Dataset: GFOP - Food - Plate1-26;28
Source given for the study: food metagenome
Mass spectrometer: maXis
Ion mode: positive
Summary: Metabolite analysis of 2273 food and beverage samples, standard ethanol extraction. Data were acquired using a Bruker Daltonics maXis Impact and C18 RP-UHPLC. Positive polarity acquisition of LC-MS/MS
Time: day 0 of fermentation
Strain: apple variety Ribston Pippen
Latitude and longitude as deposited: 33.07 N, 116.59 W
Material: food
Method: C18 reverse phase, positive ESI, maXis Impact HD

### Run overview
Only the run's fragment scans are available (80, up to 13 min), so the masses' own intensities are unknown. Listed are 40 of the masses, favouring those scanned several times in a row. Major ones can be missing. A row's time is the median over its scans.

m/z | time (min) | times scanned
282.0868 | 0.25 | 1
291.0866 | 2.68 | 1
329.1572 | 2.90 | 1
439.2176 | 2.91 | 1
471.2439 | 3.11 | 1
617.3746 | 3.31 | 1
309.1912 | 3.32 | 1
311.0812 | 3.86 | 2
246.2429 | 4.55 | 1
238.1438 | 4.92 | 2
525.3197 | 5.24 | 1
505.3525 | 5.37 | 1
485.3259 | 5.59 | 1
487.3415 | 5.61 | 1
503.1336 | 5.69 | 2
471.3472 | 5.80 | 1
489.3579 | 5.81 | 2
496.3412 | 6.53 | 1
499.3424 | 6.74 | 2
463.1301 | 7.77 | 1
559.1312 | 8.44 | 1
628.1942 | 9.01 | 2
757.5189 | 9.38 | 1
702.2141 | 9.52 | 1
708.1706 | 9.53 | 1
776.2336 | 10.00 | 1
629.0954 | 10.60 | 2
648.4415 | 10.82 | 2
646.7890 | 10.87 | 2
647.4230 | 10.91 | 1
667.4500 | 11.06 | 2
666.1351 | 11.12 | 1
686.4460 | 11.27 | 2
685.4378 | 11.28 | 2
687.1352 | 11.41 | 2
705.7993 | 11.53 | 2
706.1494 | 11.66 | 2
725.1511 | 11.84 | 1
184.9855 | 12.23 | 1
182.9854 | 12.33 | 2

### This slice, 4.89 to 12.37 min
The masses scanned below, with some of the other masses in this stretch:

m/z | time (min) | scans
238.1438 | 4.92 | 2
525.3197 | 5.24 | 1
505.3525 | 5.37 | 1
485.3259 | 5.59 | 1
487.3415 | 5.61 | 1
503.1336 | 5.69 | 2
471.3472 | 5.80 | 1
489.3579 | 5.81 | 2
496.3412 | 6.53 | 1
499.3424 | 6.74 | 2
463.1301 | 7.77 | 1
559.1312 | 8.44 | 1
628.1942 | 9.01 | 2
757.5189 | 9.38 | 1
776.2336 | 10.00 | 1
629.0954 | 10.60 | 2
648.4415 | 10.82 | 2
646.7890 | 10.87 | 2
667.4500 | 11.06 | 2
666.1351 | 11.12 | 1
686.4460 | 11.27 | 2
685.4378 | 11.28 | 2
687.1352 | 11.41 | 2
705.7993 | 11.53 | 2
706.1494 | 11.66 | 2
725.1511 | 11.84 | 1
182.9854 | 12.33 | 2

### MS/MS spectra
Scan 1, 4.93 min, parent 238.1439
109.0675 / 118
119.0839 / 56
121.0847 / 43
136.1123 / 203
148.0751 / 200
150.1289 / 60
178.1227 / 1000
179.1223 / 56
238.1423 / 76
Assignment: C13H20NO3+; most likely C13H19NO3 as [M+H]+. No structure assigned. Estimated probability 0.86.
Assigned peaks:
  m/z 238.1423 precursor
  m/z 178.1227 C11H16NO+
  m/z 148.0751 C9H10NO+
  m/z 136.1123 C9H14N+

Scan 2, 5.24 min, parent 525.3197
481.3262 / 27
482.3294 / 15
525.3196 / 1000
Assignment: Ion formula C30H46NaO6+; adduct and structure open. Estimated probability 0.94.
Assigned peaks:
  m/z 525.3196 precursor
  m/z 481.3262 C29H46NaO4+

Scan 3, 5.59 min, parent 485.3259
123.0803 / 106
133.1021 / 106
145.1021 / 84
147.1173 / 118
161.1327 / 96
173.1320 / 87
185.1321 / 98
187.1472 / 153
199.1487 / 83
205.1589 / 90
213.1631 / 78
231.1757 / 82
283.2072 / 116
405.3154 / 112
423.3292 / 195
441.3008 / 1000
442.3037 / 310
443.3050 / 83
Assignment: Ion formula C30H45O5+; adduct and structure open. Estimated probability 0.98.
Assigned peaks:
  m/z 441.3008 C28H41O4+
  m/z 405.3154 C29H41O+
  m/z 283.2072 C20H27O+
  m/z 231.1757 C16H23O+
  m/z 213.1631 C16H21+
  m/z 205.1589 C14H21O+
  m/z 199.1487 C15H19+
  m/z 187.1472 C14H19+
  m/z 185.1321 C14H17+
  m/z 173.1320 C13H17+
  m/z 161.1327 C12H17+
  m/z 147.1173 C11H15+
  m/z 145.1021 C11H13+
  m/z 133.1021 C10H13+
  m/z 123.0803 C8H11O+
Possible structures for C30H44O5 [M+H]+ (probability):
  CC1(C(=O)O)CCC2(C)CCC3(C)C(=CC(=O)C4C5(C)CCC(=O)OC(C)(C)C5CCC43C)C2C1: 9%
  CC1(C(=O)O)CCC2(C)CCC3(C)C(CC(=O)C4C5(C)C=C(O)C(=O)C(C)(C)C5CCC43C)C2C1: 5%
  not listed: 86%

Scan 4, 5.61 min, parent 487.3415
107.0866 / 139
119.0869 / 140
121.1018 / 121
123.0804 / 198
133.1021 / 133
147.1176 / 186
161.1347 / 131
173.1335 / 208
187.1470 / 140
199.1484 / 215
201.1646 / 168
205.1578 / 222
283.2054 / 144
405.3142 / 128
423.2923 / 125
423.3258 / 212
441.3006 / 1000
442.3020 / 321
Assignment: Ion formula C30H47O5+; adduct and structure open. Estimated probability 0.98.
Assigned peaks:
  m/z 441.3006 C28H41O4+
  m/z 423.3258 C29H43O2+
  m/z 405.3142 C29H41O+
  m/z 283.2054 C20H27O+
  m/z 205.1578 C14H21O+
  m/z 201.1646 C15H21+
  m/z 199.1484 C15H19+
  m/z 187.1470 C14H19+
  m/z 173.1335 C13H17+
  m/z 147.1176 C11H15+
  m/z 133.1021 C10H13+
  m/z 123.0804 C8H11O+
  m/z 121.1018 C9H13+
  m/z 107.0866 C8H11+
Possible structures for C30H46O5 [M+H]+ (probability):
  CC1CCC2(C(=O)O)CCC3(C)C(=CCC4C5(C)CCC(=O)C(C)(CO)C5CCC43C)C2C1(C)O: 22%
  not listed: 78%

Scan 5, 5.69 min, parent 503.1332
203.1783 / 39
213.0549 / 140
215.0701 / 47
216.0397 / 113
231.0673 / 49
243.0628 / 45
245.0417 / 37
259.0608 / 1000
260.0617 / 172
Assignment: Tentative formulas, best first: C20H27N2O11S+ 0.20.

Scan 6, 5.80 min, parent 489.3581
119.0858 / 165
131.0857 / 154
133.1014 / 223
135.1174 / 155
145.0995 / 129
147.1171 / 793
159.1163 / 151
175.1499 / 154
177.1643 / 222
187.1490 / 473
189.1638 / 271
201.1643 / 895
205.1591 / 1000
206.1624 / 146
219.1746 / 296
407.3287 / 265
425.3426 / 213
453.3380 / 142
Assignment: [M+H]+ of euscaphic acid (C30H48O5); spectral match. CC1CCC2(C(=O)O)CCC3(C)C(=CCC4C5(C)CC(O)C(O)C(C)(C)C5CCC43C)C2C1(C)O Alternative with the same formula: arjunic acid (CC1(C)CCC2(C(=O)O)CCC3(C)C(=CCC4C5(C)CC(O)C(O)C(C)(C)C5CCC43C)C2C1O). Class: Lipids and lipid-like molecules / Prenol lipids.
Assigned peaks:
  m/z 453.3380 C30H45O3+
  m/z 425.3426 C29H45O2+
  m/z 407.3287 C29H43O+
  m/z 219.1746 C15H23O+
  m/z 205.1591 C14H21O+
  m/z 201.1643 C15H21+
  m/z 189.1638 C14H21+
  m/z 187.1490 C14H19+
  m/z 177.1643 C13H21+
  m/z 159.1163 C12H15+
  m/z 147.1171 C11H15+
  m/z 135.1174 C10H15+
  m/z 133.1014 C10H13+
  m/z 131.0857 C10H11+
  m/z 119.0858 C9H11+

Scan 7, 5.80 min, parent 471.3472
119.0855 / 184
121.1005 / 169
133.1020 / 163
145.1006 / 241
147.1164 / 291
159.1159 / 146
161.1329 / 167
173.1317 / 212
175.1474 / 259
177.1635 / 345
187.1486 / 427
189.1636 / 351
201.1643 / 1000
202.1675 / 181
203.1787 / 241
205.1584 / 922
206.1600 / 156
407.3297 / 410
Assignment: Elutes with scan 6, and the two masses fit one molecule, C30H48O5, as [M+H]+ there and [M+H-H2O]+ here. That would make the ion C30H47O4+.
Assigned peaks:
  m/z 407.3297 C29H43O+
  m/z 205.1584 C14H21O+
  m/z 203.1787 C15H23+
  m/z 201.1643 C15H21+
  m/z 189.1636 C14H21+
  m/z 187.1486 C14H19+
  m/z 177.1635 C13H21+
  m/z 175.1474 C13H19+
  m/z 173.1317 C13H17+
  m/z 161.1329 C12H17+
  m/z 159.1159 C12H15+
  m/z 147.1164 C11H15+
  m/z 145.1006 C11H13+
  m/z 133.1020 C10H13+
  m/z 121.1005 C9H13+
  m/z 119.0855 C9H11+

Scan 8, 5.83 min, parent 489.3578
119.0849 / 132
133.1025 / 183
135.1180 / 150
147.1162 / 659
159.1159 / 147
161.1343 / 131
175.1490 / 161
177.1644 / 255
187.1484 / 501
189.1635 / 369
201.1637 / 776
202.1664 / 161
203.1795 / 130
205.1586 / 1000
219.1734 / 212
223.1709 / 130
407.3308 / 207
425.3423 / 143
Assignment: C30H48O5, [M+H]+: euscaphic acid or an isomer (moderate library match). CC1CCC2(C(=O)O)CCC3(C)C(=CCC4C5(C)CC(O)C(O)C(C)(C)C5CCC43C)C2C1(C)O Could also be arjunic acid (CC1(C)CCC2(C(=O)O)CCC3(C)C(=CCC4C5(C)CC(O)C(O)C(C)(C)C5CCC43C)C2C1O). Class: Lipids and lipid-like molecules / Prenol lipids.
Assigned peaks:
  m/z 425.3423 C29H45O2+
  m/z 407.3308 C29H43O+
  m/z 219.1734 C15H23O+
  m/z 205.1586 C14H21O+
  m/z 201.1637 C15H21+
  m/z 189.1635 C14H21+
  m/z 187.1484 C14H19+
  m/z 177.1644 C13H21+
  m/z 175.1490 C13H19+
  m/z 159.1159 C12H15+
  m/z 147.1162 C11H15+
  m/z 119.0849 C9H11+

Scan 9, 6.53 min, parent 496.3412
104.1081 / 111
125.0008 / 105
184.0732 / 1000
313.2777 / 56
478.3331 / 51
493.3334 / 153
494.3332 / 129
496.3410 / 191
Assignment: Fragments are those of a lysophosphatidylcholine. Mass fits LPC 16:0, C24H50NO7P, as [M+H]+.
Assigned peaks:
  m/z 496.3410 precursor
  m/z 184.0732 C5H15NO4P+
  m/z 125.0008 C2H6O4P+

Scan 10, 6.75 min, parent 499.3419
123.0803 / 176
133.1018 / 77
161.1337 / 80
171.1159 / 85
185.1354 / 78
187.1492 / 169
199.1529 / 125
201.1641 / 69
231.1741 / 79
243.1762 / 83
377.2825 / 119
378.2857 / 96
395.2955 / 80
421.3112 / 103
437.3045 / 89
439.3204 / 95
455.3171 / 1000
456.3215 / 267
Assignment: Ion formula C31H47O5+; adduct and structure open. Estimated probability 0.94.
Assigned peaks:
  m/z 455.3171 C29H43O4+
  m/z 439.3204 C29H43O3+
  m/z 437.3045 C29H41O3+
  m/z 421.3112 C29H41O2+
  m/z 395.2955 C27H39O2+
  m/z 377.2825 C27H37O+
  m/z 231.1741 C16H23O+
  m/z 201.1641 C15H21+
  m/z 187.1492 C14H19+
  m/z 171.1159 C13H15+
  m/z 133.1018 C10H13+
  m/z 123.0803 C8H11O+

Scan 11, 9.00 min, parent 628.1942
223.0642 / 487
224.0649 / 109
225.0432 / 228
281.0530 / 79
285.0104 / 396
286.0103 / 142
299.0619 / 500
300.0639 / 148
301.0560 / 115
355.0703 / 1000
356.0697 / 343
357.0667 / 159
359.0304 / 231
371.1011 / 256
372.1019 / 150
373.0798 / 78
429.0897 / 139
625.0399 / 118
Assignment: Likely siloxane background ion. Estimated probability 0.95.

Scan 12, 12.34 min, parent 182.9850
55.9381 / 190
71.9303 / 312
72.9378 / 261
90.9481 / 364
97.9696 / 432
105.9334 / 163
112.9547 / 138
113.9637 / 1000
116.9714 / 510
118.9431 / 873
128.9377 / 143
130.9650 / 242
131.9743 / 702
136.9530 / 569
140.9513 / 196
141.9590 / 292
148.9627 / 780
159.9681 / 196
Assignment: Likely inorganic or metal-containing ion. Estimated probability 0.80.

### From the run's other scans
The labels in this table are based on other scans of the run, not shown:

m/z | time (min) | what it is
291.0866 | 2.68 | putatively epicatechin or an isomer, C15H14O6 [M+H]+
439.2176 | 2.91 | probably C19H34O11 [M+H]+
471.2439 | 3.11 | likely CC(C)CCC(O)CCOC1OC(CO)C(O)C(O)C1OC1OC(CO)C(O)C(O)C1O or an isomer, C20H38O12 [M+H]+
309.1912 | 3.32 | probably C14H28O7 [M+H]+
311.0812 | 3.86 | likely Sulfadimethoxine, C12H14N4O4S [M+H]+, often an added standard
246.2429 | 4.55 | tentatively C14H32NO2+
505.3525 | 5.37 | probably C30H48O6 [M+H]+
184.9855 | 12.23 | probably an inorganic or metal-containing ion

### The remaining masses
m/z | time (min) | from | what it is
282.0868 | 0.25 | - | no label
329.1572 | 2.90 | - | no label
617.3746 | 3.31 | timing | probably [2M+H]+ of the molecule that gives 309.1912 (C14H28O7)
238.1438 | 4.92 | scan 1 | probably C13H19NO3 [M+H]+
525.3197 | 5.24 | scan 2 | C30H46NaO6+
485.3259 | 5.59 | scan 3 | C30H45O5+
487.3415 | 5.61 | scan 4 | C30H47O5+
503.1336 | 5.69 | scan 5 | no label
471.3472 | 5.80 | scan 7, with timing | probably [M+H-H2O]+ of the molecule that gives 489.3579 (putatively euscaphic acid or an isomer)
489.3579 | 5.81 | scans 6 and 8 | putatively euscaphic acid or an isomer, C30H48O5 [M+H]+
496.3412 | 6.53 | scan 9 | LPC 16:0, C24H50NO7P [M+H]+
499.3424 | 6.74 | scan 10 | C31H47O5+
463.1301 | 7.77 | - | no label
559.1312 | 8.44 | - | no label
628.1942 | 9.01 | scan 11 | probably a siloxane background ion
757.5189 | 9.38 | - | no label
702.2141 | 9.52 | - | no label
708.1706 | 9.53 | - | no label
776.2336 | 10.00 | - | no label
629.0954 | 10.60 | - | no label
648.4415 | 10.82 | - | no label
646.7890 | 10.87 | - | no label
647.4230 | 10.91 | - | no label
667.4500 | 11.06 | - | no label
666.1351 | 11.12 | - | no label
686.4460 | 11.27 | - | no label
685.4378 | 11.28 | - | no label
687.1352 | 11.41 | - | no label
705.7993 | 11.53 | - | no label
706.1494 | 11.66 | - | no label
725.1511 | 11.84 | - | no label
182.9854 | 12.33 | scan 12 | probably an inorganic or metal-containing ion

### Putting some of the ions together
- At 3.32 min, 2 masses probably come from one molecule, C14H28O7: 309.1912 [M+H]+ and 617.3746 [2M+H]+.
- At 5.81 min, 2 masses probably come from one molecule, putatively euscaphic acid or an isomer (C30H48O5): 489.3579 [M+H]+ and 471.3472 [M+H-H2O]+.